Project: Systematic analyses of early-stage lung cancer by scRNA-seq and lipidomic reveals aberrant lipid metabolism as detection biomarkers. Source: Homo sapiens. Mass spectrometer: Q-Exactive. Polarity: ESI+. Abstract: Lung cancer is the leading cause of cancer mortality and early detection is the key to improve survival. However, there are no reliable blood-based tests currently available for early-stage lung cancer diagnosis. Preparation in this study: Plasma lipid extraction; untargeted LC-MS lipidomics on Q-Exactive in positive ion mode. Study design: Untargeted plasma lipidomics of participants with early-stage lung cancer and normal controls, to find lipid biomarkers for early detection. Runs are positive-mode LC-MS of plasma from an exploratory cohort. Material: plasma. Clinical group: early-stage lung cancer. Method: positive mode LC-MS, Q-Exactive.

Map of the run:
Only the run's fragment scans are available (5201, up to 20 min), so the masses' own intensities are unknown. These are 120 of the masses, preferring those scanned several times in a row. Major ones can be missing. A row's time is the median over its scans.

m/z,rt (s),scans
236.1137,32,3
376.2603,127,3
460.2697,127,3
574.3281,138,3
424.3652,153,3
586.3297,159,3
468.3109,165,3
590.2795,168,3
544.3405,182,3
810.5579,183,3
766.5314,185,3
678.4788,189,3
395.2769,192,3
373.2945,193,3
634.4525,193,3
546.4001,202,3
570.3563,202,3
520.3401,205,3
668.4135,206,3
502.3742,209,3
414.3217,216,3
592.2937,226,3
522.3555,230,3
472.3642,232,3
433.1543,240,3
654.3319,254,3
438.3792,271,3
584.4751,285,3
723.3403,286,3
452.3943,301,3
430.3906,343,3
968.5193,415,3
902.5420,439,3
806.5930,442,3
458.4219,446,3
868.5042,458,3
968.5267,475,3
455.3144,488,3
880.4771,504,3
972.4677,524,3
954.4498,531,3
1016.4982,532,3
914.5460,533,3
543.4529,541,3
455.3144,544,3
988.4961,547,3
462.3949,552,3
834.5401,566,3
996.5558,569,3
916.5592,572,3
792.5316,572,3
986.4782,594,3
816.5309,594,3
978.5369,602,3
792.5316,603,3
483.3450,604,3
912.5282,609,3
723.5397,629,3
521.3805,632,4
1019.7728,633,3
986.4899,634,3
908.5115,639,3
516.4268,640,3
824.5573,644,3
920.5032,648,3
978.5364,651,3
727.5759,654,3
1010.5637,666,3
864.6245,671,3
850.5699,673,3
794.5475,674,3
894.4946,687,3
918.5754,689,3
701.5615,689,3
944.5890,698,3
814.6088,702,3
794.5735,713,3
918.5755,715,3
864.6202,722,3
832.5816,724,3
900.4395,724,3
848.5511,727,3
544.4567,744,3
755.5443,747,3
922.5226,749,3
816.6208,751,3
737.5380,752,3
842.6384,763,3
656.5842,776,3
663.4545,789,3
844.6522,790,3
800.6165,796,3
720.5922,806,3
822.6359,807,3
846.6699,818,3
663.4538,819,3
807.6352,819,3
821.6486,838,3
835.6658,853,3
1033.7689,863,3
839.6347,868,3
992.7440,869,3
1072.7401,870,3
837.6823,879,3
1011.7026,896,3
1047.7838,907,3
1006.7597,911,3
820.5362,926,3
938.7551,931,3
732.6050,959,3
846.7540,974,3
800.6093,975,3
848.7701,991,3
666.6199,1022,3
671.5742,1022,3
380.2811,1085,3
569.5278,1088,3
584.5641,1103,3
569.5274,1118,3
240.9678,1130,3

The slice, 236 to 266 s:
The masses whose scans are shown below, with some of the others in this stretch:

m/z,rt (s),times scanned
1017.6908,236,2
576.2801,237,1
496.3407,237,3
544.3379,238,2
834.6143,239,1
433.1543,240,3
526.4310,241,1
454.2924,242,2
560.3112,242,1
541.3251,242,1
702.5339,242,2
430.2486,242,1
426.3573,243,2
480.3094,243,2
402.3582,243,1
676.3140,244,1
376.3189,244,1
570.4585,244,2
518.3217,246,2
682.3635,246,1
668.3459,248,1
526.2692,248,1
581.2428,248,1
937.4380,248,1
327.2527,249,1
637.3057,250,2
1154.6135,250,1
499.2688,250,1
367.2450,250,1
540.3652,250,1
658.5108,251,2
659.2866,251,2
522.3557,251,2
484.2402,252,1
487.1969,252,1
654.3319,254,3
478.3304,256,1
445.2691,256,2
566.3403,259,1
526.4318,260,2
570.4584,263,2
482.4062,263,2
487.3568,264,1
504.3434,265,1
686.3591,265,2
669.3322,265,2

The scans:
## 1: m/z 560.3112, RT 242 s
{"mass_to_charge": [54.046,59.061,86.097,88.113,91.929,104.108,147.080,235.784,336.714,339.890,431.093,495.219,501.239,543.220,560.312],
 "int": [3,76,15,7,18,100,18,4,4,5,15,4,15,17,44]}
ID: Likely formula C26H52NO7P ([M+K]+, ion C26H52KNO7P+).
Peaks: 86.097: C5H12N+; 88.113: C5H14N+; 104.108: C5H14NO+; 147.080: C10H11O+; 501.239: C23H43KO7P+ (loss of C3H9N); 560.312: precursor

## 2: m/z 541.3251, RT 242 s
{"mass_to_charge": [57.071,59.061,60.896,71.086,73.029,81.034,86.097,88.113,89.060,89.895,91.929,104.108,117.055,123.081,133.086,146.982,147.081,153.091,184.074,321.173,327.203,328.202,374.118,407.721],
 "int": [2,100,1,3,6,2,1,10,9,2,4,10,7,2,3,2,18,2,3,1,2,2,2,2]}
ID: Tentative composition C27H51NaO7P+. This ion alone may not settle the call. Much of the strong signal is not assigned to this ion.

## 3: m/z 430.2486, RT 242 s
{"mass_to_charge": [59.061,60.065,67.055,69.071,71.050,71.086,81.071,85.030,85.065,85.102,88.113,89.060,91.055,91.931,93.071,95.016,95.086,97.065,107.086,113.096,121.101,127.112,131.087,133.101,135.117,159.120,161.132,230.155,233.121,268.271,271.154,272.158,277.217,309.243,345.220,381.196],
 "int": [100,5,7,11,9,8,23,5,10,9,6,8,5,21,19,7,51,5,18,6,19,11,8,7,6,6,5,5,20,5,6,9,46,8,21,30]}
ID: By mass alone: 135.117 C10H15+, 131.087 C10H11+, 121.101 C9H13+, 107.086 C8H11+, 95.086 C7H11+, 93.071 C7H9+, 91.055 C7H7+, 89.060 C4H9O2+, 88.113 C5H14N+, 85.102 C6H13+, 81.071 C6H9+, 71.086 C5H11+, 71.050 C4H7O+, 69.071 C5H9+, 67.055 C5H7+, 59.061 C2H7N2+. Tentative formulas, best first: C27H32N3O2+, score 0.33. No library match.

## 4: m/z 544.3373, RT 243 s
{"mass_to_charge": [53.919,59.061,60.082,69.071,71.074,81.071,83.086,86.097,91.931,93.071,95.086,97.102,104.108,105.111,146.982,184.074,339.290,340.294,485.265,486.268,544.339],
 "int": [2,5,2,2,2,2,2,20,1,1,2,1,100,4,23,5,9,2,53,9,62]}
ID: Appears at about the same time as scan 1, and together they fit one molecule, C26H52NO7P, as [M+K]+ there and [M+Na]+ here. C26H52NO7P, seen as [M+Na]+: LPC 18:1. Double-bond position and branching are not determined.
Peaks: 81.071: C6H9+; 83.086: C6H11+; 86.097: C5H12N+; 95.086: C7H11+; 97.102: C7H13+; 104.108: C5H14NO+; 146.982: C2H5NaO4P+; 485.265: C23H43NaO7P+ (loss of C3H9N); 544.339: precursor

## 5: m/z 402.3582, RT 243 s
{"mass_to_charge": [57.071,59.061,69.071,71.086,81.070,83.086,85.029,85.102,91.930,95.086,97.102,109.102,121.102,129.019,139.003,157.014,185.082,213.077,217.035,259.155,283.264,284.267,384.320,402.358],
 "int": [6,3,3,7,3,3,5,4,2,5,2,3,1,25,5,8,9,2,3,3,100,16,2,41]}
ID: Tentative composition C23H48NO4+.
Peaks: 57.071: C4H9+; 71.086: C5H11+; 85.029: C4H5O2+; 85.102: C6H13+; 95.086: C7H11+; 283.264: C18H35O2+; 402.358: precursor

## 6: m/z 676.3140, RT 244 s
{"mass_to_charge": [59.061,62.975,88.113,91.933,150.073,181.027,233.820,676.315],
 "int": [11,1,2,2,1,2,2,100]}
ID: Tentative composition C33H53NNaO8P2+. This ion alone may not settle the call.

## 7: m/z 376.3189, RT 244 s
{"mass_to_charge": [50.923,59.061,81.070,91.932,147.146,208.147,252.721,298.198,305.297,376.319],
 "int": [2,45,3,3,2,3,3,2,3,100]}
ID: By mass alone: 81.070 C6H9+, 59.061 C2H7N2+. Formula: undetermined. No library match.

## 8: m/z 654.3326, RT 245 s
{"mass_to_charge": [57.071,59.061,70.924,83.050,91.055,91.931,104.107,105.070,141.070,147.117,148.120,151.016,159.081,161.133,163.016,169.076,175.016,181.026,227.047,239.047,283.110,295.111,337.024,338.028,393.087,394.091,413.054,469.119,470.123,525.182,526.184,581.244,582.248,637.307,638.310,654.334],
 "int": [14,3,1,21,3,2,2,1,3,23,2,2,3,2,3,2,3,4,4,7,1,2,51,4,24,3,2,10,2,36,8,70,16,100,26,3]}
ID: Likely formula C33H50O8P2 ([M+NH4]+, ion C33H54NO8P2+).
Structure candidates for C33H50O8P2 [M+NH4]+, most likely first: CC(C)(C)c1ccc(OP2(=O)OCC3(CO2)COP(=O)(Oc2ccc(C(C)(C)C)cc2C(C)(C)C)OC3)c(C(C)(C)C)c1 51%; none of these 49%
Peaks: 57.071: C4H9+; 83.050: C5H7O+; 147.117: C11H15+; 227.047: C10H12O4P+; 393.087: C15H23O8P2+; 469.119: C21H27O8P2+; 525.182: C25H35O8P2+; 581.244: C29H43O8P2+ (loss of C4H11N); 637.307: C33H51O8P2+ (loss of NH3); 654.334: precursor

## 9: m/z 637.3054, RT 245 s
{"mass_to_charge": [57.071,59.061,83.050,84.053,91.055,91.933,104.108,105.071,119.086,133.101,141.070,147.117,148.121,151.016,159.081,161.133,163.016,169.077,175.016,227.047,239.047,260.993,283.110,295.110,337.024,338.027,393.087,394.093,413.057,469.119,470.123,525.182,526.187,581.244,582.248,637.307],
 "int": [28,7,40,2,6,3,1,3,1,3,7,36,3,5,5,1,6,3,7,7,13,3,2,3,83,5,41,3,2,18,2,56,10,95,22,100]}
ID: Comes out with scan 8, and the two masses fit one molecule, C33H50O8P2, as [M+NH4]+ there and [M+H]+ here. The ion is then C33H51O8P2+.
Peaks: 57.071: C4H9+; 83.050: C5H7O+; 91.055: C7H7+; 141.070: C11H9+; 147.117: C11H15+; 151.016: C4H8O4P+; 159.081: C11H11O+; 163.016: C5H8O4P+; 175.016: C6H8O4P+; 227.047: C10H12O4P+; 393.087: C15H23O8P2+; 469.119: C21H27O8P2+; 525.182: C25H35O8P2+; 581.244: C29H43O8P2+ (loss of C4H8); 637.307: precursor

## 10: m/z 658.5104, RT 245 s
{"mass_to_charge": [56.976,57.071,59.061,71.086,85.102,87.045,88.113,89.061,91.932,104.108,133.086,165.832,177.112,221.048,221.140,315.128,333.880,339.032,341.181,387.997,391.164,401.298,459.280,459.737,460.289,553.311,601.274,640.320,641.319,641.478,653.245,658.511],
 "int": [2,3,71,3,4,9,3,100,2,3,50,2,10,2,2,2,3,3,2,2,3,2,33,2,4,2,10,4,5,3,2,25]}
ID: Likely formula C33H68O11 ([M+NH4]+, ion C33H72NO11+).
Structure candidates for C33H68O11 [M+NH4]+, most likely first: C13-Alcohol-10-ethoxylate, CCCCCCCCCCCCCOCCOCCOCCOCCOCCOCCOCCOCCOCCOCCO 23%; CCCCCCCCCCCC(C)OCCOCCOCCOCCOCCOCCOCCOCCOCCOCCO 16%; none of these 61%
Peaks: 87.045: C4H7O2+; 89.061: C4H9O2+; 133.086: C6H13O3+; 177.112: C8H17O4+; 459.280: C20H43O11+; 658.511: precursor

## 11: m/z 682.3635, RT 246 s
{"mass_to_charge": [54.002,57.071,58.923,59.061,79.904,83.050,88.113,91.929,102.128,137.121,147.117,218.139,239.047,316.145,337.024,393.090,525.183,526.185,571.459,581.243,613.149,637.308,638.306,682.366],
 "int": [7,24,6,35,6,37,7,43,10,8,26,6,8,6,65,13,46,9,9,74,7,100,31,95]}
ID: Mass differences fit C2H7N to 637.308. By mass alone: 147.117 C11H15+, 102.128 C6H16N+, 88.113 C5H14N+, 59.061 C2H7N2+, 57.071 C4H9+. Formula: undetermined. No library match.

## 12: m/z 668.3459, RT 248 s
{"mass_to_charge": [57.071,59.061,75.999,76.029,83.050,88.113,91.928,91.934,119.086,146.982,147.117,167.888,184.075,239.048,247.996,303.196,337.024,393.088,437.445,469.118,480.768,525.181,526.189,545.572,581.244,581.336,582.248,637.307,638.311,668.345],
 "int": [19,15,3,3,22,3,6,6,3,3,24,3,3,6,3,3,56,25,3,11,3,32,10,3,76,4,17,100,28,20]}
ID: Mass differences fit CH5N to 637.307. By mass alone: 147.117 C11H15+, 59.061 C2H7N2+, 57.071 C4H9+. Formula: undetermined. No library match.

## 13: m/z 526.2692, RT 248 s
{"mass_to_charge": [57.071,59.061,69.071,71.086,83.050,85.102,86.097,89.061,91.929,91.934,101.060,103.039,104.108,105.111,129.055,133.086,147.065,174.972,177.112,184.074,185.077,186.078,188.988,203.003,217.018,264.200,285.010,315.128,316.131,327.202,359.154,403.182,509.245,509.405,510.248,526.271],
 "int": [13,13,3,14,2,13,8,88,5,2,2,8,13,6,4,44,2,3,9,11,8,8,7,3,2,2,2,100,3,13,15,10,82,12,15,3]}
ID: Mass differences fit NH3 to 509.245. By mass alone: 104.108 C5H14NO+, 103.039 C4H7O3+, 89.061 C4H9O2+, 86.097 C5H12N+, 85.102 C6H13+, 71.086 C5H11+, 59.061 C2H7N2+, 57.071 C4H9+. Possible markers: 89.061 (polyethylene glycol unit). Formula: undetermined. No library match.

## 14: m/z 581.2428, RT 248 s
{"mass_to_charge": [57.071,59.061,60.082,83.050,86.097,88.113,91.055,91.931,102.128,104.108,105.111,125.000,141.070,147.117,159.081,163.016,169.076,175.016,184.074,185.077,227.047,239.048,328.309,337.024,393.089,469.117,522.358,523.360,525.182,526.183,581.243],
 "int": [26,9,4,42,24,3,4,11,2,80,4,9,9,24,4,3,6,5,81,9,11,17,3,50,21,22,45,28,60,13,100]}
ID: Mass differences fit C4H8 to 525.182. By mass alone: 147.117 C11H15+, 141.070 C11H9+, 104.108 C5H14NO+, 86.097 C5H12N+, 60.082 C3H10N+, 59.061 C2H7N2+, 57.071 C4H9+. Possible markers: 104.108 (choline). Formula: undetermined. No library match. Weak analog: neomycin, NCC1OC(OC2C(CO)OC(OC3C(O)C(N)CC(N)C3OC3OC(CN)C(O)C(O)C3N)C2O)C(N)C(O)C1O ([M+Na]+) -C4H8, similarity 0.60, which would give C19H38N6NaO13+.

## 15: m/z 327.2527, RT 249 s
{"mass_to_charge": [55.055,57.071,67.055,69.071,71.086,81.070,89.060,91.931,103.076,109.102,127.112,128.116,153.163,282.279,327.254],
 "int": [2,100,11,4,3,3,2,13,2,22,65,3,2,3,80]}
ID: Tentative composition C19H35O4+.
Peaks: 57.071: C4H9+; 67.055: C5H7+; 109.102: C8H13+; 127.112: C8H15O+; 327.254: precursor

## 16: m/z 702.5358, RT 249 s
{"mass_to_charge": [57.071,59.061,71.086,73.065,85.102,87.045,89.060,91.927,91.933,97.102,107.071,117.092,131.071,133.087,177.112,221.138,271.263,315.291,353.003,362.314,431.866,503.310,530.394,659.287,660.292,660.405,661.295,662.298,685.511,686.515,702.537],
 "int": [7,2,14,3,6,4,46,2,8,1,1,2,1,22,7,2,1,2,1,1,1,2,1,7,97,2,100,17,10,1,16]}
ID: Tentative composition C35H76NO12+. A better scan would help confirm this. Much of the strong signal is not assigned to this ion.

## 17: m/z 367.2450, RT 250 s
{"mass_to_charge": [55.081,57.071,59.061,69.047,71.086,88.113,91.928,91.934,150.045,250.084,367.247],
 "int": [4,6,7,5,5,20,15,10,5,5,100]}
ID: By mass alone: 88.113 C5H14N+, 71.086 C5H11+, 59.061 C2H7N2+, 57.071 C4H9+. Formula: undetermined. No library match.

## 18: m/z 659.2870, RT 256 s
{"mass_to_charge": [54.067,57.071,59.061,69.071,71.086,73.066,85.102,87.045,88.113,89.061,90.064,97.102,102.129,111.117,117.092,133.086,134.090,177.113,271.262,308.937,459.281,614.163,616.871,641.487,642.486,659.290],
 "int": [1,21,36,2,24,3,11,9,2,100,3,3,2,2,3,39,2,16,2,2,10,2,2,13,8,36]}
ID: Comes out with scan 8, and the two masses fit one molecule, C33H50O8P2, as [M+NH4]+ there and [M+Na]+ here. [M+Na]+ of C33H50O8P2; best candidate, uncertain: CC(C)(C)c1ccc(OP2(=O)OCC3(CO2)COP(=O)(Oc2ccc(C(C)(C)C)cc2C(C)(C)C)OC3)c(C(C)(C)C)c1. This ion alone may not settle the call.
Peaks: 57.071: C4H9+; 71.086: C5H11+; 85.102: C6H13+; 87.045: C4H7O2+; 659.290: precursor

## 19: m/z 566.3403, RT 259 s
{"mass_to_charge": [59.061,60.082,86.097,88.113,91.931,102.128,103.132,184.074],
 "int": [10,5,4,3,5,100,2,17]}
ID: By mass alone: 102.128 C6H16N+, 60.082 C3H10N+, 59.061 C2H7N2+. Formula: undetermined. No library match.

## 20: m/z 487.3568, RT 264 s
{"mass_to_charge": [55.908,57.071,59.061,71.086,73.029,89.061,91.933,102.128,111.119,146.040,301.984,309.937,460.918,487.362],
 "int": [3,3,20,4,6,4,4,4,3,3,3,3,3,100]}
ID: By mass alone: 102.128 C6H16N+, 89.061 C4H9O2+, 73.029 C3H5O2+, 71.086 C5H11+, 59.061 C2H7N2+, 57.071 C4H9+. Possible markers: 89.061 (polyethylene glycol unit). Tentative formulas, best first: C26H51N2O4S+, score 0.15. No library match.

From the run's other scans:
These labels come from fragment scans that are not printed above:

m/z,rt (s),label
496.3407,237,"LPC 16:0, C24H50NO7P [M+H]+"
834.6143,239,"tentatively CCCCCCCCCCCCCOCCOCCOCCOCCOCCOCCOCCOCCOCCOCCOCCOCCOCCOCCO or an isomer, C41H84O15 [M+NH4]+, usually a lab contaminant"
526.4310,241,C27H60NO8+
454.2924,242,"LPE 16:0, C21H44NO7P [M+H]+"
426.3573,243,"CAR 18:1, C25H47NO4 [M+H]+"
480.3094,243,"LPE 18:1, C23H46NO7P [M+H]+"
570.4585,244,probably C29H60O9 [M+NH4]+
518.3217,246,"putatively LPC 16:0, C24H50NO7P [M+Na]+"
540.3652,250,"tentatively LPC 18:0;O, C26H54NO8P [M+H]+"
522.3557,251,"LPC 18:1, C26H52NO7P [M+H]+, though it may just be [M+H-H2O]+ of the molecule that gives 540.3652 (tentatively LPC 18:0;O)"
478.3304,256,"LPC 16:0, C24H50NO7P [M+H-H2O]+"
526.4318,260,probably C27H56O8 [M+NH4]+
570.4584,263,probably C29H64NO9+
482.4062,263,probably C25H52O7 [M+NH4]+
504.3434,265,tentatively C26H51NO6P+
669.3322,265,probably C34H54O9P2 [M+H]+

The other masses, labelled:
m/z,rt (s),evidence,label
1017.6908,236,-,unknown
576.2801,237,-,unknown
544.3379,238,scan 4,"putatively LPC 18:1, C26H52NO7P [M+Na]+"
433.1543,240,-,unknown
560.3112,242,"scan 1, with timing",probably [M+K]+ of the molecule that gives 544.3379 (putatively LPC 18:1)
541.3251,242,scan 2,tentatively C27H51NaO7P+ (the spectrum may be mixed)
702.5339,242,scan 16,tentatively C35H76NO12+ (the spectrum may be mixed)
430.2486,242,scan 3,unknown
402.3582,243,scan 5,tentatively C23H48NO4+
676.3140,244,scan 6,tentatively C33H53NNaO8P2+
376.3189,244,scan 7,unknown
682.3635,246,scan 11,unknown
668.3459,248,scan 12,unknown
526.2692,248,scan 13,unknown
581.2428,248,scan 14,unknown
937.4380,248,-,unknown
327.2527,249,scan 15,tentatively C19H35O4+
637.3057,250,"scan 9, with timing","probably [M+H]+ of the molecule that gives 659.2866 (C33H50O8P2), usually a lab contaminant"
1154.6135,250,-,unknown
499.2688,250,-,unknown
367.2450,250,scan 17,unknown
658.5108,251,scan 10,probably C33H68O11 [M+NH4]+
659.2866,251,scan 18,"tentatively CC(C)(C)c1ccc(OP2(=O)OCC3(CO2)COP(=O)(Oc2ccc(C(C)(C)C)cc2C(C)(C)C)OC3)c(C(C)(C)C)c1, C33H50O8P2 [M+Na]+, usually a lab contaminant"
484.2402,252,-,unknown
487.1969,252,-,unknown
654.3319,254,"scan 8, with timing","probably [M+NH4]+ of the molecule that gives 659.2866 (C33H50O8P2), usually a lab contaminant"
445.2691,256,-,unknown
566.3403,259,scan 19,unknown
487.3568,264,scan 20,unknown
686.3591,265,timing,probably [M+NH4]+ of the molecule that gives 669.3322 (C34H54O9P2)

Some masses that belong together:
- At 238 s, 2 masses probably come from one molecule, putatively LPC 18:1 (C26H52NO7P): 544.3379 [M+Na]+ and 560.3112 [M+K]+.
- At 251 s, 3 masses probably come from one molecule, tentatively CC(C)(C)c1ccc(OP2(=O)OCC3(CO2)COP(=O)(Oc2ccc(C(C)(C)C)cc2C(C)(C)C)OC3)c(C(C)(C)C)c1 (C33H50O8P2), usually a lab contaminant: 659.2866 [M+Na]+, 637.3057 [M+H]+ and 654.3319 [M+NH4]+.
- At 265 s, 2 masses probably come from one molecule, C34H54O9P2: 669.3322 [M+H]+ and 686.3591 [M+NH4]+.